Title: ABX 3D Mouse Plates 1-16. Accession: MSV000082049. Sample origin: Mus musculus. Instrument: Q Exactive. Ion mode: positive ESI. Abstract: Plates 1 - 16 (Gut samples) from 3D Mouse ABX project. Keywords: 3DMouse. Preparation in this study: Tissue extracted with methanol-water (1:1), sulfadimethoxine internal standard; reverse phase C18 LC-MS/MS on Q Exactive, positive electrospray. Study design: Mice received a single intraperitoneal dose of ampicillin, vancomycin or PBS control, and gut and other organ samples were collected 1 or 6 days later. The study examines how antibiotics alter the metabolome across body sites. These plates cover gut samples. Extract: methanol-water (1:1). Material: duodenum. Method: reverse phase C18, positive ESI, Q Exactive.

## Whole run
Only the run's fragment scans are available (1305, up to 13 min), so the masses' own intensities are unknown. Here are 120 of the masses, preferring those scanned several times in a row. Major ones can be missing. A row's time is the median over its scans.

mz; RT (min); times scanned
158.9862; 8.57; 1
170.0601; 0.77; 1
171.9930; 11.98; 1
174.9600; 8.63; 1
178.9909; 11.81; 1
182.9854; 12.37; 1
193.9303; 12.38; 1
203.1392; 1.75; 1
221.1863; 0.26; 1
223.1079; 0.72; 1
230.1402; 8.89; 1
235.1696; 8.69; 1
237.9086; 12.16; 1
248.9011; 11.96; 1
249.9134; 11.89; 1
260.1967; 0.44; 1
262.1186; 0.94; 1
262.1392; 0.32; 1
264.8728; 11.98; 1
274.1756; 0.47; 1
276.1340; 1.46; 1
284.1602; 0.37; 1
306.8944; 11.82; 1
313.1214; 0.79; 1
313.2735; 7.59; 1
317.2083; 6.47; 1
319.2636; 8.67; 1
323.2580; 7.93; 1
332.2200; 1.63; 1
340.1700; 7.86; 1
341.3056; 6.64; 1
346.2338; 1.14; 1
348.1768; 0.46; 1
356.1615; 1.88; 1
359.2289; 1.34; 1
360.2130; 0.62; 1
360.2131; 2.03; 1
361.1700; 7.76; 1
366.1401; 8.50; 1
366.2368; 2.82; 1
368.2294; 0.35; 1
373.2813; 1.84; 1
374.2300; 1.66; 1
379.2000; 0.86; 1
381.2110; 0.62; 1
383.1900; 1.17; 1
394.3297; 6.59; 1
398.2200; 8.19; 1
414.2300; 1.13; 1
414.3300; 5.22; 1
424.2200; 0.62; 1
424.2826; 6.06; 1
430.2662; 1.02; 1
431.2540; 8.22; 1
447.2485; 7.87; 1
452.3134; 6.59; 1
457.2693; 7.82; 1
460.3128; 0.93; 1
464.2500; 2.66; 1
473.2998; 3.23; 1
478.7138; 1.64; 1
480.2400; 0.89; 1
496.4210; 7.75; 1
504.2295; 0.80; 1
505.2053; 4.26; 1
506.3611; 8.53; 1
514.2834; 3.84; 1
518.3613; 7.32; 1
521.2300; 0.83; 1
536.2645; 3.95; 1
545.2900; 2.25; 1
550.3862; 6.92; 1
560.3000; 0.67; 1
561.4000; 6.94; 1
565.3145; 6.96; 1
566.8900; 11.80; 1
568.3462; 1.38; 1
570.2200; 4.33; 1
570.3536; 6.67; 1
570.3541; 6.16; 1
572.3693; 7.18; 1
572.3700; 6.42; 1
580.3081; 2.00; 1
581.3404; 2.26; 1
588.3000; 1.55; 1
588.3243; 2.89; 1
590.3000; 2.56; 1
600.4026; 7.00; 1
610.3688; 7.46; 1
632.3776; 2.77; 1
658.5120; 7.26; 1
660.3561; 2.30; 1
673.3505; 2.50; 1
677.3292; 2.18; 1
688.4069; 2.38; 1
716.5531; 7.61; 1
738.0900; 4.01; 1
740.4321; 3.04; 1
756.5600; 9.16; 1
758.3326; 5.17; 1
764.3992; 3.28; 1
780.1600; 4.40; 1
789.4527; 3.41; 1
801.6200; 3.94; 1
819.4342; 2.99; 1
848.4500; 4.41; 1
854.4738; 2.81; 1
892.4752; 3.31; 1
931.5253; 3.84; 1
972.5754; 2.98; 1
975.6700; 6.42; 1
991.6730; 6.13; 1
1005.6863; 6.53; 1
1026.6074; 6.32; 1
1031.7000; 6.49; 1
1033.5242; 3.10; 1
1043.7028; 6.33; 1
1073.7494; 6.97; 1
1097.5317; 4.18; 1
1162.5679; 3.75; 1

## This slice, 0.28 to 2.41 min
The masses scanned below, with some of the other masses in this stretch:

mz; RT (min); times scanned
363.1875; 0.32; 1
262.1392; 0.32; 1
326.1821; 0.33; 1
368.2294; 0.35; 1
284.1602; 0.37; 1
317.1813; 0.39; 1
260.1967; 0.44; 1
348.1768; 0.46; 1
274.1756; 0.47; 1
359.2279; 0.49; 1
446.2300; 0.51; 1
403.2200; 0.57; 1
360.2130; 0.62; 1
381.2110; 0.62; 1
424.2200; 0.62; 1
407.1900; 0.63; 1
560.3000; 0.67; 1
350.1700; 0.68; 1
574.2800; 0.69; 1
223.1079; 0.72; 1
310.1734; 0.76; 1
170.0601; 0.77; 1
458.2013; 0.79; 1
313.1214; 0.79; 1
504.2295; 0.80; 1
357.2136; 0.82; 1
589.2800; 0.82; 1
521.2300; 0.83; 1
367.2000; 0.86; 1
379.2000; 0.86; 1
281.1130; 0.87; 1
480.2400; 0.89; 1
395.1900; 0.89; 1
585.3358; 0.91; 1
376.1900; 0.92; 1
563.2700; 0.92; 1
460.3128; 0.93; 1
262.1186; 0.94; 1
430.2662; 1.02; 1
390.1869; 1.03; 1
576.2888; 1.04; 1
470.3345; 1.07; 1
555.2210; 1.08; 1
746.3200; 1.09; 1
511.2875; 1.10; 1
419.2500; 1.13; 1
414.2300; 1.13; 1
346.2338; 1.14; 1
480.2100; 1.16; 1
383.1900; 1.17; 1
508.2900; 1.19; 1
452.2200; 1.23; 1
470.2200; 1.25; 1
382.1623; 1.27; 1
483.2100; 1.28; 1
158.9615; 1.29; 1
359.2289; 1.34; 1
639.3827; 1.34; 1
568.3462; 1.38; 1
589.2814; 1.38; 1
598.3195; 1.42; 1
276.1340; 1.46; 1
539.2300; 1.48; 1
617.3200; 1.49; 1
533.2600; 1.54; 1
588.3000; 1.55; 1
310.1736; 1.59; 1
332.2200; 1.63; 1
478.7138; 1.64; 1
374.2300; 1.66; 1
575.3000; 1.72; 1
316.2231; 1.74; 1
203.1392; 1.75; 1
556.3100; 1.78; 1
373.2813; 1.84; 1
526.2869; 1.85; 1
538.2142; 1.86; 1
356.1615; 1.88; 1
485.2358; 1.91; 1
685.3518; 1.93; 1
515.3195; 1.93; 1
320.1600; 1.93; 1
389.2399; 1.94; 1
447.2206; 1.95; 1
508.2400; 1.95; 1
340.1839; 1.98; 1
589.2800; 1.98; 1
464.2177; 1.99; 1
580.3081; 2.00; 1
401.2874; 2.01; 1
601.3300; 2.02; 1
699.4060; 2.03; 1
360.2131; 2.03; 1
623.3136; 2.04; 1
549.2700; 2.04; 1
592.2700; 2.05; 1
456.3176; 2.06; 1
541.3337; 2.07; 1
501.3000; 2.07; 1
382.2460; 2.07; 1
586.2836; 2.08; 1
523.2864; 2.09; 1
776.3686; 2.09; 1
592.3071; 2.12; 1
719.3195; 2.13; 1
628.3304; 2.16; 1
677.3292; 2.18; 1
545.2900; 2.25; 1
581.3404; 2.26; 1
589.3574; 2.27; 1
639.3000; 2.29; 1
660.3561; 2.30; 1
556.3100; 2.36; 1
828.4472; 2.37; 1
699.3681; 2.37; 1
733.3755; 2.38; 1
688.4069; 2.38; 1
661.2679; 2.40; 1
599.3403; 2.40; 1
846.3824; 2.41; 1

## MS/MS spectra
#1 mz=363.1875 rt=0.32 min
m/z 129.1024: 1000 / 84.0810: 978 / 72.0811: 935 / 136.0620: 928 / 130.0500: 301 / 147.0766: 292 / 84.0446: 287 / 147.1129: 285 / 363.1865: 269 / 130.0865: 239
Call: By mass alone: 147.1129 C6H15N2O2+, 147.0766 C5H11N2O3+, 136.0620 C5H6N5+, 130.0865 C6H12NO2+, 130.0500 C5H8NO3+, 84.0810 C5H10N+, 84.0446 C4H6NO+, 72.0811 C4H10N+. Commonly read as 136.0620 (protonated adenine), 84.0810 (lysine or pipecolate immonium), 84.0446 (glutamate or glutamine fragment), though other structures fit. Formula candidates: C14H27N4O7+ 0.26.

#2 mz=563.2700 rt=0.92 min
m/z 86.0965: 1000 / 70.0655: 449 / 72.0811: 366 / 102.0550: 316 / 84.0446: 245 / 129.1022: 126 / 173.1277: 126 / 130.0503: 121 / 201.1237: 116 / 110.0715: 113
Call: By mass alone: 130.0503 C5H8NO3+, 110.0715 C5H8N3+, 102.0550 C4H8NO2+, 86.0965 C5H12N+, 84.0446 C4H6NO+, 72.0811 C4H10N+, 70.0655 C4H8N+. Commonly read as 86.0965 (leucine or isoleucine immonium), 84.0446 (glutamate or glutamine fragment), 70.0655 (proline immonium), though other structures fit. Formula candidates: C19H43N6O11S+ 0.14.

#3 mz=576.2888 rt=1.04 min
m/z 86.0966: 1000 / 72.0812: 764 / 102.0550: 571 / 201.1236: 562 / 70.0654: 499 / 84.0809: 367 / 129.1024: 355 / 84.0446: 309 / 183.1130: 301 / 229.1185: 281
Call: Tentative composition C24H42N5O11+. (p = 0.75).
Peaks: 229.1185 C10H17N2O4+ | 201.1236 C9H17N2O3+ | 183.1130 C9H15N2O2+ | 102.0550 C4H8NO2+ | 86.0966 C5H12N+ | 84.0809 C5H10N+ | 84.0446 C4H6NO+ | 72.0812 C4H10N+ | 70.0654 C4H8N+

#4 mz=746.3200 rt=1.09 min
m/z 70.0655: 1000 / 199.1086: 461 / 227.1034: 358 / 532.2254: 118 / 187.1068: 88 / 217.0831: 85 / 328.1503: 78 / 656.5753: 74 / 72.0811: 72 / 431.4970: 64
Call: By mass alone: 72.0811 C4H10N+, 70.0655 C4H8N+. Commonly read as 70.0655 (proline immonium), though other structures fit.

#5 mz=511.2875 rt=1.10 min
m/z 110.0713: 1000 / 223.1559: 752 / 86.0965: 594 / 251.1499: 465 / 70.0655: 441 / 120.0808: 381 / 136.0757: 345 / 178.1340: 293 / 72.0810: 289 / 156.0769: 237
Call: By mass alone: 156.0769 C6H10N3O2+, 136.0757 C8H10NO+, 120.0808 C8H10N+, 110.0713 C5H8N3+, 86.0965 C5H12N+, 72.0810 C4H10N+, 70.0655 C4H8N+. Commonly read as 136.0757 (tyrosine immonium), 120.0808 (phenylalanine immonium), 110.0713 (histidine immonium), though other structures fit. Formula candidates: C23H39N6O7+ 0.19.

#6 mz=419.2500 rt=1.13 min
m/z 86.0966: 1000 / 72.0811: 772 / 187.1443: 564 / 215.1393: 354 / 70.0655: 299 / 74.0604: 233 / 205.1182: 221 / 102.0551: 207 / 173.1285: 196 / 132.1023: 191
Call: Tentative composition C18H35N4O7+. (p = 0.69).
Peaks: 215.1393 C10H19N2O3+ | 205.1182 C8H17N2O4+ | 187.1443 C9H19N2O2+ | 173.1285 C8H17N2O2+ | 132.1023 C6H14NO2+ | 102.0551 C4H8NO2+ | 86.0966 C5H12N+ | 74.0604 C3H8NO+ | 72.0811 C4H10N+ | 70.0655 C4H8N+

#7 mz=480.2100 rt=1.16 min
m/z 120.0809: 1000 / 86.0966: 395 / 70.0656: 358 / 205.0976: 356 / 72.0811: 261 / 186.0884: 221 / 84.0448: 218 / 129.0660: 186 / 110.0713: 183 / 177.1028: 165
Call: Tentative composition C21H30N5O8+. (p = 0.55).
Peaks: 205.0976 C11H13N2O2+ | 186.0884 C7H12N3O3+ | 177.1028 C10H13N2O+ | 129.0660 C5H9N2O2+ | 120.0809 C8H10N+ | 110.0713 C5H8N3+ | 86.0966 C5H12N+ | 84.0448 C4H6NO+ | 72.0811 C4H10N+ | 70.0656 C4H8N+

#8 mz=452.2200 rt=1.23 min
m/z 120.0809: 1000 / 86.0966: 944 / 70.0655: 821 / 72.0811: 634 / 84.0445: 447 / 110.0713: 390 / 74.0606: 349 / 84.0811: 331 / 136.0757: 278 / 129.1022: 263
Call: By mass alone: 136.0757 C8H10NO+, 120.0809 C8H10N+, 110.0713 C5H8N3+, 86.0966 C5H12N+, 84.0811 C5H10N+, 84.0445 C4H6NO+, 74.0606 C3H8NO+, 72.0811 C4H10N+, 70.0655 C4H8N+. Commonly read as 136.0757 (tyrosine immonium), 120.0809 (phenylalanine immonium), 110.0713 (histidine immonium), though other structures fit.

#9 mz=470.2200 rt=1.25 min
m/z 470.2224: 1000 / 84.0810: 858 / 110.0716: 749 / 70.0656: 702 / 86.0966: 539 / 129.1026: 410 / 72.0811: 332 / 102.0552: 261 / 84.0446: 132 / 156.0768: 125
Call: By mass alone: 156.0768 C6H10N3O2+, 110.0716 C5H8N3+, 102.0552 C4H8NO2+, 86.0966 C5H12N+, 84.0810 C5H10N+, 84.0446 C4H6NO+, 72.0811 C4H10N+, 70.0656 C4H8N+. Commonly read as 110.0716 (histidine immonium), 86.0966 (leucine or isoleucine immonium), 84.0810 (lysine or pipecolate immonium), though other structures fit.

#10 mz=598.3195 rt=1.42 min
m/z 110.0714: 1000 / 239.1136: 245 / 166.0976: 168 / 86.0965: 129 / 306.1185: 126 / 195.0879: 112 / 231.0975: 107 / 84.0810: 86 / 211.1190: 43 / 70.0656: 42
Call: Ion C26H44N7O9+, likely [M+H]+ of C26H43N7O9; structure open. (p = 0.73).
Peaks: 306.1185 C12H20NO8+ | 231.0975 C9H15N2O5+ | 211.1190 C9H15N4O2+ | 195.0879 C8H11N4O2+ | 166.0976 C8H12N3O+ | 110.0714 C5H8N3+ | 86.0965 C5H12N+ | 84.0810 C5H10N+ | 70.0656 C4H8N+

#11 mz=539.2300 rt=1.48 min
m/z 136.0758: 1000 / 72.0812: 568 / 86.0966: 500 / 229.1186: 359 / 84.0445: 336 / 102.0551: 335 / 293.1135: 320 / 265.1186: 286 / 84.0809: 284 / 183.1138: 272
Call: By mass alone: 136.0758 C8H10NO+, 102.0551 C4H8NO2+, 86.0966 C5H12N+, 84.0809 C5H10N+, 84.0445 C4H6NO+, 72.0812 C4H10N+. Commonly read as 136.0758 (tyrosine immonium), 86.0966 (leucine or isoleucine immonium), 84.0809 (lysine or pipecolate immonium), though other structures fit. Formula candidates: C18H39N2O16+ 0.17.

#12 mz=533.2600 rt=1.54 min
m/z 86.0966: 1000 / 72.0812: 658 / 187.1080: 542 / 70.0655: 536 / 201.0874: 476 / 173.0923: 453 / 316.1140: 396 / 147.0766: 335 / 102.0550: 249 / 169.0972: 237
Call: By mass alone: 173.0923 C7H13N2O3+, 169.0972 C8H13N2O2+, 147.0766 C5H11N2O3+, 102.0550 C4H8NO2+, 86.0966 C5H12N+, 72.0812 C4H10N+, 70.0655 C4H8N+. Commonly read as 86.0966 (leucine or isoleucine immonium), 70.0655 (proline immonium), though other structures fit. Formula candidates: C26H37N4O8+ 0.09.

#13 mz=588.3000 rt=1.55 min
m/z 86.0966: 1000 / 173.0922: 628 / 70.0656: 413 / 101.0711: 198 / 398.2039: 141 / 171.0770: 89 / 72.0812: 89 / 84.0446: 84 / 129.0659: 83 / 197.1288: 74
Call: Tentative composition C29H42N5O8+. This spectrum alone may not be enough to confirm it. (p = 0.53).
Peaks: 398.2039 C17H28N5O6+ | 197.1288 C10H17N2O2+ | 173.0922 C7H13N2O3+ | 171.0770 C7H11N2O3+ | 129.0659 C5H9N2O2+ | 101.0711 C4H9N2O+ | 86.0966 C5H12N+ | 84.0446 C4H6NO+ | 72.0812 C4H10N+ | 70.0656 C4H8N+
Possible structures for C29H41N5O8 [M+H]+ (probability): CC(C)C(NC(=O)C1CCCN1)C(=O)NC(CCC(=O)O)C(=O)N1CCCC1C(=O)NC(Cc1ccccc1)C(=O)O (18%) | CC(C)C(N)C(=O)N1CCCC1C(=O)NC(CCC(=O)O)C(=O)N1CCCC1C(=O)NC(Cc1ccccc1)C(=O)O (in silico) (3%) | none of these (79%)

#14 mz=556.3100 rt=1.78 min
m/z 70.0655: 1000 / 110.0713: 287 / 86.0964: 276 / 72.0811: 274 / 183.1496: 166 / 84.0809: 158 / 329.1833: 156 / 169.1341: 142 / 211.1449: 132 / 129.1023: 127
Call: By mass alone: 169.1341 C9H17N2O+, 110.0713 C5H8N3+, 86.0964 C5H12N+, 84.0809 C5H10N+, 72.0811 C4H10N+, 70.0655 C4H8N+. Commonly read as 110.0713 (histidine immonium), 86.0964 (leucine or isoleucine immonium), 84.0809 (lysine or pipecolate immonium), though other structures fit.

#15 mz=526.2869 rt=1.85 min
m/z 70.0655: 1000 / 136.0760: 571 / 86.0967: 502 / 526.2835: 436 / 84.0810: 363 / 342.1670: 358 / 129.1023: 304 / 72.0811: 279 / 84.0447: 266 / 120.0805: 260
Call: Ion C24H40N5O8+, likely [M+H]+ of C24H39N5O8; structure open. This scan alone may not settle the call. (p = 0.75).
Peaks: 526.2835 precursor | 342.1670 C15H24N3O6+ | 136.0760 C8H10NO+ | 120.0805 C8H10N+ | 86.0967 C5H12N+ | 84.0810 C5H10N+ | 84.0447 C4H6NO+ | 72.0811 C4H10N+ | 70.0655 C4H8N+
Possible structures for C24H39N5O8 [M+H]+ (probability): CCC(C)C(N)C(=O)NC(C)C(=O)N1CCCC1C(=O)N1CCCC1C(=O)NC(CCC(=O)O)C(=O)O (15%) | none of these (85%)

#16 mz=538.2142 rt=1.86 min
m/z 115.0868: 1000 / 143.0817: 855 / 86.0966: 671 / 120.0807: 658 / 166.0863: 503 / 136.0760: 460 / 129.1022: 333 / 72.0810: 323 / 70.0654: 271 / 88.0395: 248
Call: By mass alone: 143.0817 C6H11N2O2+, 136.0760 C8H10NO+, 120.0807 C8H10N+, 115.0868 C5H11N2O+, 88.0395 C3H6NO2+, 86.0966 C5H12N+, 72.0810 C4H10N+, 70.0654 C4H8N+. Commonly read as 136.0760 (tyrosine immonium), 120.0807 (phenylalanine immonium), 86.0966 (leucine or isoleucine immonium), though other structures fit. Formula candidates: C23H32N5O10+ 0.09.

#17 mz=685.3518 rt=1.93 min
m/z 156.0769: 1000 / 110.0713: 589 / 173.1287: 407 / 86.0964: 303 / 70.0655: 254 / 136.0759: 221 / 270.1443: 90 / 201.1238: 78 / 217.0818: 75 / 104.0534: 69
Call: Ion C29H49N8O11+, likely [M+H]+ of C29H48N8O11; structure open. (p = 0.77).
Peaks: 270.1443 C12H20N3O4+ | 217.0818 C8H13N2O5+ | 201.1238 C9H17N2O3+ | 173.1287 C8H17N2O2+ | 156.0769 C6H10N3O2+ | 136.0759 C8H10NO+ | 110.0713 C5H8N3+ | 86.0964 C5H12N+ | 70.0655 C4H8N+

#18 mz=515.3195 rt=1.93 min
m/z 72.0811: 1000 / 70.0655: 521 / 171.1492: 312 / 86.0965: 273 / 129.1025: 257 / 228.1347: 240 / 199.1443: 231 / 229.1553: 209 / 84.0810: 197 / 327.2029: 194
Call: Ion C23H43N6O7+, likely [M+H]+ of C23H42N6O7; structure open. (p = 0.80). Likely class: Carboxylic acids and derivatives.
Peaks: 327.2029 C15H27N4O4+ | 229.1553 C11H21N2O3+ | 228.1347 C10H18N3O3+ | 199.1443 C10H19N2O2+ | 171.1492 C9H19N2O+ | 86.0965 C5H12N+ | 84.0810 C5H10N+ | 72.0811 C4H10N+ | 70.0655 C4H8N+
Possible structures for C23H42N6O7 [M+H]+ (probability): CC(NC(=O)C(NC(=O)C(C)NC(=O)CNC(=O)C(NC(=O)C(N)C(C)C)C(C)C)C(C)C)C(=O)O (in silico) (13%) | none of these (87%)

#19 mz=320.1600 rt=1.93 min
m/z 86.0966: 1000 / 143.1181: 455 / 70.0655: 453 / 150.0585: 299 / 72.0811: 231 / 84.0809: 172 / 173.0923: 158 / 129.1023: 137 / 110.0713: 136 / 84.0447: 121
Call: [M+H]+ of C16H21N3O4; a weak lead is Pro-Gly-Phe, O=C(CNC(=O)C1CCCN1)NC(Cc1ccccc1)C(=O)O or something close to it. This scan alone may not settle the call. (p = 0.58).
Peaks: 173.0923 C7H13N2O3+ | 143.1181 C7H15N2O+ | 110.0713 C5H8N3+ | 86.0966 C5H12N+ | 84.0809 C5H10N+ | 84.0447 C4H6NO+ | 72.0811 C4H10N+ | 70.0655 C4H8N+

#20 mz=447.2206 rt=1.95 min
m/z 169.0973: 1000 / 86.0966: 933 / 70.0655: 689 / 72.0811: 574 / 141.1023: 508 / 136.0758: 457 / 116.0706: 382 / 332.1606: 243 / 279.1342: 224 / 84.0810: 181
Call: Tentative composition C20H32N4NaO6+. This ion alone may not settle the call. (p = 0.87).
Peaks: 332.1606 C17H22N3O4+ | 279.1342 C14H19N2O4+ | 169.0973 C8H13N2O2+ | 141.1023 C7H13N2O+ | 136.0758 C8H10NO+ | 116.0706 C5H10NO2+ | 86.0966 C5H12N+ | 84.0810 C5H10N+ | 72.0811 C4H10N+ | 70.0655 C4H8N+

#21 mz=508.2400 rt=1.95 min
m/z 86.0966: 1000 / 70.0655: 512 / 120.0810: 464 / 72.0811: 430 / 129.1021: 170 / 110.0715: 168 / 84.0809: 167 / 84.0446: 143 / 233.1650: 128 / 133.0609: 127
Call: [M+H]+ of C23H33N5O8; a weak lead is Asn-Leu-Phe-Asp, CC(C)CC(NC(=O)C(N)CC(N)=O)C(=O)NC(Cc1ccccc1)C(=O)NC(CC(=O)O)C(=O)O or something close to it. (p = 0.51).
Peaks: 233.1650 C14H21N2O+ | 133.0609 C4H9N2O3+ | 120.0810 C8H10N+ | 110.0715 C5H8N3+ | 86.0966 C5H12N+ | 84.0809 C5H10N+ | 84.0446 C4H6NO+ | 72.0811 C4H10N+ | 70.0655 C4H8N+

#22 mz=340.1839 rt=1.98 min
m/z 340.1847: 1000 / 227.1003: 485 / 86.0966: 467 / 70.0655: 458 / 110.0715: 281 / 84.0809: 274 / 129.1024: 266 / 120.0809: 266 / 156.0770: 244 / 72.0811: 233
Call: Ion C14H27N3NaO5+, likely [M+Na]+ of C14H27N3O5; structure open. (p = 0.74).
Peaks: 340.1847 precursor | 227.1003 C8H16N2NaO4+ | 156.0770 C6H10N3O2+ | 120.0809 C8H10N+ | 110.0715 C5H8N3+ | 86.0966 C5H12N+ | 84.0809 C5H10N+ | 72.0811 C4H10N+ | 70.0655 C4H8N+

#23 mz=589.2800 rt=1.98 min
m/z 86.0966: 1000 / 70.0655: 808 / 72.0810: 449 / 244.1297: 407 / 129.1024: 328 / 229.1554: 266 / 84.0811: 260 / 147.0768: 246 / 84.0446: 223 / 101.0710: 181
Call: Ion C24H41N6O11+, likely [M+H]+ of C24H40N6O11; structure open. This scan alone may not settle the call. (p = 0.74).
Peaks: 244.1297 C10H18N3O4+ | 229.1554 C11H21N2O3+ | 147.0768 C5H11N2O3+ | 101.0710 C4H9N2O+ | 86.0966 C5H12N+ | 84.0811 C5H10N+ | 84.0446 C4H6NO+ | 72.0810 C4H10N+ | 70.0655 C4H8N+

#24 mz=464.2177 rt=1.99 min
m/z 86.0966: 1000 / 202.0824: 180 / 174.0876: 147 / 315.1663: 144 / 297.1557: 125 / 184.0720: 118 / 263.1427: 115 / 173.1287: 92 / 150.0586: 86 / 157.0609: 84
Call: Ion C18H34N5O7S+, likely [M+H]+ of C18H33N5O7S; structure open. (p = 0.85). Likely class: Polypeptides.
Peaks: 315.1663 C13H23N4O5+ | 297.1557 C13H21N4O4+ | 263.1427 C11H23N2O3S+ | 202.0824 C7H12N3O4+ | 184.0720 C7H10N3O3+ | 174.0876 C6H12N3O3+ | 173.1287 C8H17N2O2+ | 157.0609 C6H9N2O3+ | 150.0586 C5H12NO2S+ | 86.0966 C5H12N+
Possible structures for C18H33N5O7S [M+H]+ (probability): CCC(C)C(NC(=O)C(CO)NC(=O)C(N)CC(N)=O)C(=O)NC(CCSC)C(=O)O (in silico) (10%) | CSCCC(NC(=O)C(CC(C)C)NC(=O)C(CO)NC(=O)C(N)CC(N)=O)C(=O)O (in silico) (6%) | none of these (84%)

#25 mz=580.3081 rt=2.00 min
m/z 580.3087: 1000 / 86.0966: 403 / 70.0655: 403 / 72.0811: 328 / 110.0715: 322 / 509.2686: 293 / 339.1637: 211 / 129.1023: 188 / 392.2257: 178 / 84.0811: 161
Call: By mass alone: 110.0715 C5H8N3+, 86.0966 C5H12N+, 84.0811 C5H10N+, 72.0811 C4H10N+, 70.0655 C4H8N+. Commonly read as 110.0715 (histidine immonium), 86.0966 (leucine or isoleucine immonium), 84.0811 (lysine or pipecolate immonium), though other structures fit.

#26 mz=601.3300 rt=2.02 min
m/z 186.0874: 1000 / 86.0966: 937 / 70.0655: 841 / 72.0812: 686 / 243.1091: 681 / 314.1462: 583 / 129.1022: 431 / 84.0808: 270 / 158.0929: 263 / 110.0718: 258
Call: By mass alone: 86.0966 C5H12N+, 84.0808 C5H10N+, 72.0812 C4H10N+, 70.0655 C4H8N+. Commonly read as 86.0966 (leucine or isoleucine immonium), 84.0808 (lysine or pipecolate immonium), 70.0655 (proline immonium), though other structures fit.

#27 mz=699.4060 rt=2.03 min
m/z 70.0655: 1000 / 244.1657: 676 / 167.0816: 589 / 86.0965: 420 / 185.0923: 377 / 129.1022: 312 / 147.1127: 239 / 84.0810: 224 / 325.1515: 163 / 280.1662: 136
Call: Tentative composition C31H55N8O10+. (p = 0.72).
Peaks: 280.1662 C14H22N3O3+ | 244.1657 C11H22N3O3+ | 185.0923 C8H13N2O3+ | 167.0816 C8H11N2O2+ | 147.1127 C6H15N2O2+ | 86.0965 C5H12N+ | 84.0810 C5H10N+ | 70.0655 C4H8N+

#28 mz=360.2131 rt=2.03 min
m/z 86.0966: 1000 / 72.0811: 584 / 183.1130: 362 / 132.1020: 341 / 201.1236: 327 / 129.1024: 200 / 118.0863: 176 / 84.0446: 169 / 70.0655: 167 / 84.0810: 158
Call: [M+H]+ of C16H29N3O6; a weak lead is Glu-Val-Leu, CC(C)CC(NC(=O)C(NC(=O)C(N)CCC(=O)O)C(C)C)C(=O)O or something close to it. (p = 0.52). Likely class: Polypeptides.
Peaks: 201.1236 C9H17N2O3+ | 183.1130 C9H15N2O2+ | 132.1020 C6H14NO2+ | 118.0863 C5H12NO2+ | 86.0966 C5H12N+ | 84.0810 C5H10N+ | 84.0446 C4H6NO+ | 72.0811 C4H10N+ | 70.0655 C4H8N+

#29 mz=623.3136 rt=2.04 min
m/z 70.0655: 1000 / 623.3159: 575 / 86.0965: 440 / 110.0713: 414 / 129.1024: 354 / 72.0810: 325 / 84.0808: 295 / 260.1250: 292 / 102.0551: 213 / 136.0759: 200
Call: By mass alone: 136.0759 C8H10NO+, 110.0713 C5H8N3+, 102.0551 C4H8NO2+, 86.0965 C5H12N+, 84.0808 C5H10N+, 72.0810 C4H10N+, 70.0655 C4H8N+. Commonly read as 136.0759 (tyrosine immonium), 110.0713 (histidine immonium), 86.0965 (leucine or isoleucine immonium), though other structures fit.

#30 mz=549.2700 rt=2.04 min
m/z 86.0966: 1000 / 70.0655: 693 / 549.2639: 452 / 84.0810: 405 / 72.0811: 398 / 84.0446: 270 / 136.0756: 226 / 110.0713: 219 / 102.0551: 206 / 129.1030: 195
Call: By mass alone: 136.0756 C8H10NO+, 110.0713 C5H8N3+, 102.0551 C4H8NO2+, 86.0966 C5H12N+, 84.0810 C5H10N+, 84.0446 C4H6NO+, 72.0811 C4H10N+, 70.0655 C4H8N+. Commonly read as 136.0756 (tyrosine immonium), 110.0713 (histidine immonium), 86.0966 (leucine or isoleucine immonium), though other structures fit.

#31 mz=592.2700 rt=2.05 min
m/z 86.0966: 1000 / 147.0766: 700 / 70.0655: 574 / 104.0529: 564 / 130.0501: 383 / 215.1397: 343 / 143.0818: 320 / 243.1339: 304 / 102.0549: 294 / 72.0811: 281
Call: Tentative composition C26H38N7O9+. This ion alone may not settle the call. (p = 0.64).
Peaks: 243.1339 C11H19N2O4+ | 215.1397 C10H19N2O3+ | 147.0766 C5H11N2O3+ | 143.0818 C6H11N2O2+ | 130.0501 C5H8NO3+ | 102.0549 C4H8NO2+ | 86.0966 C5H12N+ | 72.0811 C4H10N+ | 70.0655 C4H8N+

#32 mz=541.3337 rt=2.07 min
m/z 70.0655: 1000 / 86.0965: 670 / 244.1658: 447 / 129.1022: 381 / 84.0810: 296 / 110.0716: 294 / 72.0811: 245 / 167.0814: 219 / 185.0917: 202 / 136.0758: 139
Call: Tentative composition C25H45N6O7+. This scan alone may not settle the call. (p = 0.85).
Peaks: 244.1658 C11H22N3O3+ | 185.0917 C8H13N2O3+ | 167.0814 C8H11N2O2+ | 136.0758 C8H10NO+ | 110.0716 C5H8N3+ | 86.0965 C5H12N+ | 84.0810 C5H10N+ | 72.0811 C4H10N+ | 70.0655 C4H8N+

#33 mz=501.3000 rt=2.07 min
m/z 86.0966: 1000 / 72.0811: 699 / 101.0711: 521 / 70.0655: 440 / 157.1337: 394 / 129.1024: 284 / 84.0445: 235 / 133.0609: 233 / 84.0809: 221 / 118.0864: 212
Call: By mass alone: 157.1337 C8H17N2O+, 118.0864 C5H12NO2+, 101.0711 C4H9N2O+, 86.0966 C5H12N+, 84.0809 C5H10N+, 84.0445 C4H6NO+, 72.0811 C4H10N+, 70.0655 C4H8N+. Commonly read as 86.0966 (leucine or isoleucine immonium), 84.0809 (lysine or pipecolate immonium), 84.0445 (glutamate or glutamine fragment), though other structures fit.

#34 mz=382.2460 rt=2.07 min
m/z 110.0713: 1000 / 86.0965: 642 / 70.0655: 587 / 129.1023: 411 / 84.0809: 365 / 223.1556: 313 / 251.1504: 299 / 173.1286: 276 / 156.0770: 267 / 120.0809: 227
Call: [M+H]+ of C18H31N5O4; a weak lead is CCC(C)C(NC(=O)C(Cc1cnc[nH]1)NC(=O)C(N)CC(C)C)C(=O)O or something close to it. (p = 0.52). Likely class: Polypeptides.
Peaks: 251.1504 C12H19N4O2+ | 223.1556 C11H19N4O+ | 173.1286 C8H17N2O2+ | 156.0770 C6H10N3O2+ | 120.0809 C8H10N+ | 110.0713 C5H8N3+ | 86.0965 C5H12N+ | 84.0809 C5H10N+ | 70.0655 C4H8N+

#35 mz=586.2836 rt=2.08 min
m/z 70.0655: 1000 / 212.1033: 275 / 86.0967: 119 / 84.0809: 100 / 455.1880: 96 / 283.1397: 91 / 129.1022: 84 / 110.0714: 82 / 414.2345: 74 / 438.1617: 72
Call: Tentative composition C24H40N7O10+. This spectrum alone may not be enough to confirm it. (p = 0.63).
Peaks: 455.1880 C18H27N6O8+ | 438.1617 C18H24N5O8+ | 212.1033 C9H14N3O3+ | 110.0714 C5H8N3+ | 86.0967 C5H12N+ | 84.0809 C5H10N+ | 70.0655 C4H8N+

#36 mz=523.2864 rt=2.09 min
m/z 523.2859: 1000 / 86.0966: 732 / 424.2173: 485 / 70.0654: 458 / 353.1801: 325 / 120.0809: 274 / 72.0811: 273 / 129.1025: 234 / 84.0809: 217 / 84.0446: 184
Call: Ion C22H40N6NaO7+, likely [M+Na]+ of C22H40N6O7; structure open. This ion alone may not settle the call. (p = 0.75).
Peaks: 523.2859 precursor | 424.2173 C17H31N5NaO6+ | 353.1801 C14H26N4NaO5+ | 120.0809 C8H10N+ | 86.0966 C5H12N+ | 84.0809 C5H10N+ | 84.0446 C4H6NO+ | 72.0811 C4H10N+ | 70.0654 C4H8N+

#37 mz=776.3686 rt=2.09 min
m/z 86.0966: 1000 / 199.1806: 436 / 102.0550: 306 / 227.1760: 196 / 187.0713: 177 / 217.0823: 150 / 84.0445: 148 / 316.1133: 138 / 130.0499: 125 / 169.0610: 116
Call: By mass alone: 169.0610 C7H9N2O3+, 130.0499 C5H8NO3+, 102.0550 C4H8NO2+, 86.0966 C5H12N+, 84.0445 C4H6NO+. Commonly read as 86.0966 (leucine or isoleucine immonium), though other structures fit.

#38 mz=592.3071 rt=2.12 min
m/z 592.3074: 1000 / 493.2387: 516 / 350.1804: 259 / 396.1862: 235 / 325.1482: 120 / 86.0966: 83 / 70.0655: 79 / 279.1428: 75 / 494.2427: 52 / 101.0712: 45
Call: Tentative composition C25H43N7NaO8+. (p = 0.59).
Peaks: 592.3074 precursor | 493.2387 C20H34N6NaO7+ | 396.1862 C15H27N5NaO6+ | 101.0712 C4H9N2O+ | 86.0966 C5H12N+ | 70.0655 C4H8N+

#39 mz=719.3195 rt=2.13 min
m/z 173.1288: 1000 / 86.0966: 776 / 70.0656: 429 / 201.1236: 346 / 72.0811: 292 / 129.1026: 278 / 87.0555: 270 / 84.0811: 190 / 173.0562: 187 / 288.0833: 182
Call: Tentative composition C28H47N8O14+. (p = 0.69).
Peaks: 201.1236 C9H17N2O3+ | 173.1288 C8H17N2O2+ | 173.0562 C6H9N2O4+ | 87.0555 C3H7N2O+ | 86.0966 C5H12N+ | 84.0811 C5H10N+ | 72.0811 C4H10N+ | 70.0656 C4H8N+

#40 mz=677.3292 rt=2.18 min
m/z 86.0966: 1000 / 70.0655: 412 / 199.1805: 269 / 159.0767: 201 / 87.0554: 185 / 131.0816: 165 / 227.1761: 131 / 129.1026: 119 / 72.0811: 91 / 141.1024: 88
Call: By mass alone: 159.0767 C6H11N2O3+, 141.1024 C7H13N2O+, 131.0816 C5H11N2O2+, 87.0554 C3H7N2O+, 86.0966 C5H12N+, 72.0811 C4H10N+, 70.0655 C4H8N+. Commonly read as 86.0966 (leucine or isoleucine immonium), 70.0655 (proline immonium), though other structures fit.

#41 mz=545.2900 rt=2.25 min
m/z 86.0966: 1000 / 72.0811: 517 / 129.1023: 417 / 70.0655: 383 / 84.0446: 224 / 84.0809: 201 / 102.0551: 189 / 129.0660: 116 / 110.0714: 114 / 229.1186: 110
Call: By mass alone: 129.0660 C5H9N2O2+, 110.0714 C5H8N3+, 102.0551 C4H8NO2+, 86.0966 C5H12N+, 84.0809 C5H10N+, 84.0446 C4H6NO+, 72.0811 C4H10N+, 70.0655 C4H8N+. Commonly read as 86.0966 (leucine or isoleucine immonium), 84.0809 (lysine or pipecolate immonium), 84.0446 (glutamate or glutamine fragment), though other structures fit.

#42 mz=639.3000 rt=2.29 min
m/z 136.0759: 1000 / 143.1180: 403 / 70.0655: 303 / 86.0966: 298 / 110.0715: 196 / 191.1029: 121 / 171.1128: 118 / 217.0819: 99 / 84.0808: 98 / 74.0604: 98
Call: Tentative composition C28H43N6O11+. (p = 0.53).
Peaks: 217.0819 C8H13N2O5+ | 191.1029 C7H15N2O4+ | 171.1128 C8H15N2O2+ | 143.1180 C7H15N2O+ | 136.0759 C8H10NO+ | 110.0715 C5H8N3+ | 86.0966 C5H12N+ | 84.0808 C5H10N+ | 74.0604 C3H8NO+ | 70.0655 C4H8N+

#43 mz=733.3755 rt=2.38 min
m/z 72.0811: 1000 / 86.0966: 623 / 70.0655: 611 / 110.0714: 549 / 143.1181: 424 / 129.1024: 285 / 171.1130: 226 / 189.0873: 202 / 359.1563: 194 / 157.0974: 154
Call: By mass alone: 171.1130 C8H15N2O2+, 157.0974 C7H13N2O2+, 143.1181 C7H15N2O+, 110.0714 C5H8N3+, 86.0966 C5H12N+, 72.0811 C4H10N+, 70.0655 C4H8N+. Commonly read as 110.0714 (histidine immonium), 86.0966 (leucine or isoleucine immonium), 70.0655 (proline immonium), though other structures fit.

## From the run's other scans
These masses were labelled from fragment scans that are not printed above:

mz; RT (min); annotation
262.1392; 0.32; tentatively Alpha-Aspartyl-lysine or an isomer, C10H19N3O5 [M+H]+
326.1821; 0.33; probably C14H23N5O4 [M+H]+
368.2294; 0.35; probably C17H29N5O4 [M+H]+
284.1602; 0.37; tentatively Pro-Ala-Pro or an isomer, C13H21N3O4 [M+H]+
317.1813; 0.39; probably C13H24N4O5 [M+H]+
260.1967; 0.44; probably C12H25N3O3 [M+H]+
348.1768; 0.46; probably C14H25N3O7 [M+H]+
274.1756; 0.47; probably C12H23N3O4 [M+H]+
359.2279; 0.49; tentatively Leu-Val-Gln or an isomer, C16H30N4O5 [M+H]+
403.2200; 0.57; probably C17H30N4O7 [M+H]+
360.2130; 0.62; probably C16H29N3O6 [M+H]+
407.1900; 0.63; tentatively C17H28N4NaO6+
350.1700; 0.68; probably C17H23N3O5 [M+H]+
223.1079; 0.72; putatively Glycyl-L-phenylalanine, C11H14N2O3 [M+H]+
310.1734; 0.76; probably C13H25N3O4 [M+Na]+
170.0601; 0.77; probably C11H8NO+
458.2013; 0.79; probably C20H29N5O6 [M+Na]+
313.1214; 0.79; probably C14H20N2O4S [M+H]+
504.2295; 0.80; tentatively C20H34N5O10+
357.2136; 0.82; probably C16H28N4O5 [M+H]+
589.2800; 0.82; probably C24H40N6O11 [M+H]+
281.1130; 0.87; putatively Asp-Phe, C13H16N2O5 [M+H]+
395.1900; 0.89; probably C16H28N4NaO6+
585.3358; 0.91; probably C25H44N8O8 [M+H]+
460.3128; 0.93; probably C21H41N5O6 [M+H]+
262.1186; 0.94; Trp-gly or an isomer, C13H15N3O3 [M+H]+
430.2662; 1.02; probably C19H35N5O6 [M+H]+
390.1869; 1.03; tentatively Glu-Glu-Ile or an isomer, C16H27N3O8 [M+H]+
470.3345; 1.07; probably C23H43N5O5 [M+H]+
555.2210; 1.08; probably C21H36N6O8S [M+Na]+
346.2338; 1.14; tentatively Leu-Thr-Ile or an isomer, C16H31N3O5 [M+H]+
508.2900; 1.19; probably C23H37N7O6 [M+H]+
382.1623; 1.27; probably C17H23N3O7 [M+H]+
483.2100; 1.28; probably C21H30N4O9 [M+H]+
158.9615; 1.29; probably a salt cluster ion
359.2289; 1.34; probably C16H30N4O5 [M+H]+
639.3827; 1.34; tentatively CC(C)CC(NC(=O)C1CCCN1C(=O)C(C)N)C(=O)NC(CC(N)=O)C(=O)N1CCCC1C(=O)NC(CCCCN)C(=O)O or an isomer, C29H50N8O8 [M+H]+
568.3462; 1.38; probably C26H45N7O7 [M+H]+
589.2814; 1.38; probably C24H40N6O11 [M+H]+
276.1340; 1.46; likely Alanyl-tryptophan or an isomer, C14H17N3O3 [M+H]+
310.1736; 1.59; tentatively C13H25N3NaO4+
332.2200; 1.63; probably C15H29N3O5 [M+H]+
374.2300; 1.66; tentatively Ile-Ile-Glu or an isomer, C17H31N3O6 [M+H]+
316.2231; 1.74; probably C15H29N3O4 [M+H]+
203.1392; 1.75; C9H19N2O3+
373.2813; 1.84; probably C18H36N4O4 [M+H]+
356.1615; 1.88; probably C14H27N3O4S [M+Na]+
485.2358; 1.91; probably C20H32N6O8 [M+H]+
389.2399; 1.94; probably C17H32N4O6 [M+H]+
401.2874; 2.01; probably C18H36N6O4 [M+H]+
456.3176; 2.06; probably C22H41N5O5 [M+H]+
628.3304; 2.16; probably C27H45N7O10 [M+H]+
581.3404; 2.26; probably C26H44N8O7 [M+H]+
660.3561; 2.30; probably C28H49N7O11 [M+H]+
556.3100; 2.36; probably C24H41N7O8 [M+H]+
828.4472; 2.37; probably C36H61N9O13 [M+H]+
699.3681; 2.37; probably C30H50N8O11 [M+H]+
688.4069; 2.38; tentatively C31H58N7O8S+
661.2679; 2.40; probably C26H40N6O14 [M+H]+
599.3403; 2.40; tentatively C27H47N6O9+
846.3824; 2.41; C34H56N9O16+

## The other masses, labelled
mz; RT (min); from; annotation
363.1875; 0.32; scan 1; unassigned
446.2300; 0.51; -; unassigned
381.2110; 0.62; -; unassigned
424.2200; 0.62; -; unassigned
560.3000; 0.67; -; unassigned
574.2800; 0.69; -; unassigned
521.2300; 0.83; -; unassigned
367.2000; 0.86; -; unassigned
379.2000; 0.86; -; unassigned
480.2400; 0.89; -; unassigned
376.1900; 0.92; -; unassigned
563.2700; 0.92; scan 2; unassigned
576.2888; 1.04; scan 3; tentatively C24H42N5O11+
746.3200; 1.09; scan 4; unassigned
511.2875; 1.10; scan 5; unassigned
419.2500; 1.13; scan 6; tentatively C18H35N4O7+
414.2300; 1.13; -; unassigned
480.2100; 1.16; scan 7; tentatively C21H30N5O8+
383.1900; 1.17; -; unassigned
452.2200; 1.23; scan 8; unassigned
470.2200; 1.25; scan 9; unassigned
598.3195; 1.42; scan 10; probably C26H43N7O9 [M+H]+
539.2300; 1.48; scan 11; unassigned
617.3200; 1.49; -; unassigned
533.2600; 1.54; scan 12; unassigned
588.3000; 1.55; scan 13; tentatively C29H42N5O8+
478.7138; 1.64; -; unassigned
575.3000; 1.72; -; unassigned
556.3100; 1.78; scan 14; unassigned
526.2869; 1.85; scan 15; probably C24H39N5O8 [M+H]+
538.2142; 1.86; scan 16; unassigned
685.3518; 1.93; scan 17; probably C29H48N8O11 [M+H]+
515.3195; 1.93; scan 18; probably C23H42N6O7 [M+H]+
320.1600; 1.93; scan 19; tentatively Pro-Gly-Phe or an isomer, C16H21N3O4 [M+H]+
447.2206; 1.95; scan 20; tentatively C20H32N4NaO6+
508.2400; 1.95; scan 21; tentatively Asn-Leu-Phe-Asp or an isomer, C23H33N5O8 [M+H]+
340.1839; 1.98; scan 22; probably C14H27N3O5 [M+Na]+
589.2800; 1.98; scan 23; probably C24H40N6O11 [M+H]+
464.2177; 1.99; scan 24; probably C18H33N5O7S [M+H]+
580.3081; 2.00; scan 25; unassigned
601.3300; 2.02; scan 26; unassigned
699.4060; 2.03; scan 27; tentatively C31H55N8O10+
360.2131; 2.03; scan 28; tentatively Glu-Val-Leu or an isomer, C16H29N3O6 [M+H]+
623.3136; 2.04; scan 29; unassigned
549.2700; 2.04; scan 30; unassigned
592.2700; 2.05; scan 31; tentatively C26H38N7O9+
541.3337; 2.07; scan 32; tentatively C25H45N6O7+
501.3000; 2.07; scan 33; unassigned
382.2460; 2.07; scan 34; tentatively CCC(C)C(NC(=O)C(Cc1cnc[nH]1)NC(=O)C(N)CC(C)C)C(=O)O or an isomer, C18H31N5O4 [M+H]+
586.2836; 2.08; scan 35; tentatively C24H40N7O10+
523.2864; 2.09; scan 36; probably C22H40N6O7 [M+Na]+
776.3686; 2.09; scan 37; unassigned
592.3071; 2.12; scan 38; tentatively C25H43N7NaO8+
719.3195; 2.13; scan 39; tentatively C28H47N8O14+
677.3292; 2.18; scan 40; unassigned
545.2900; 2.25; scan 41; unassigned
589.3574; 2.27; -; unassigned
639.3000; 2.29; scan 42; tentatively C28H43N6O11+
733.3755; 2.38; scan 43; unassigned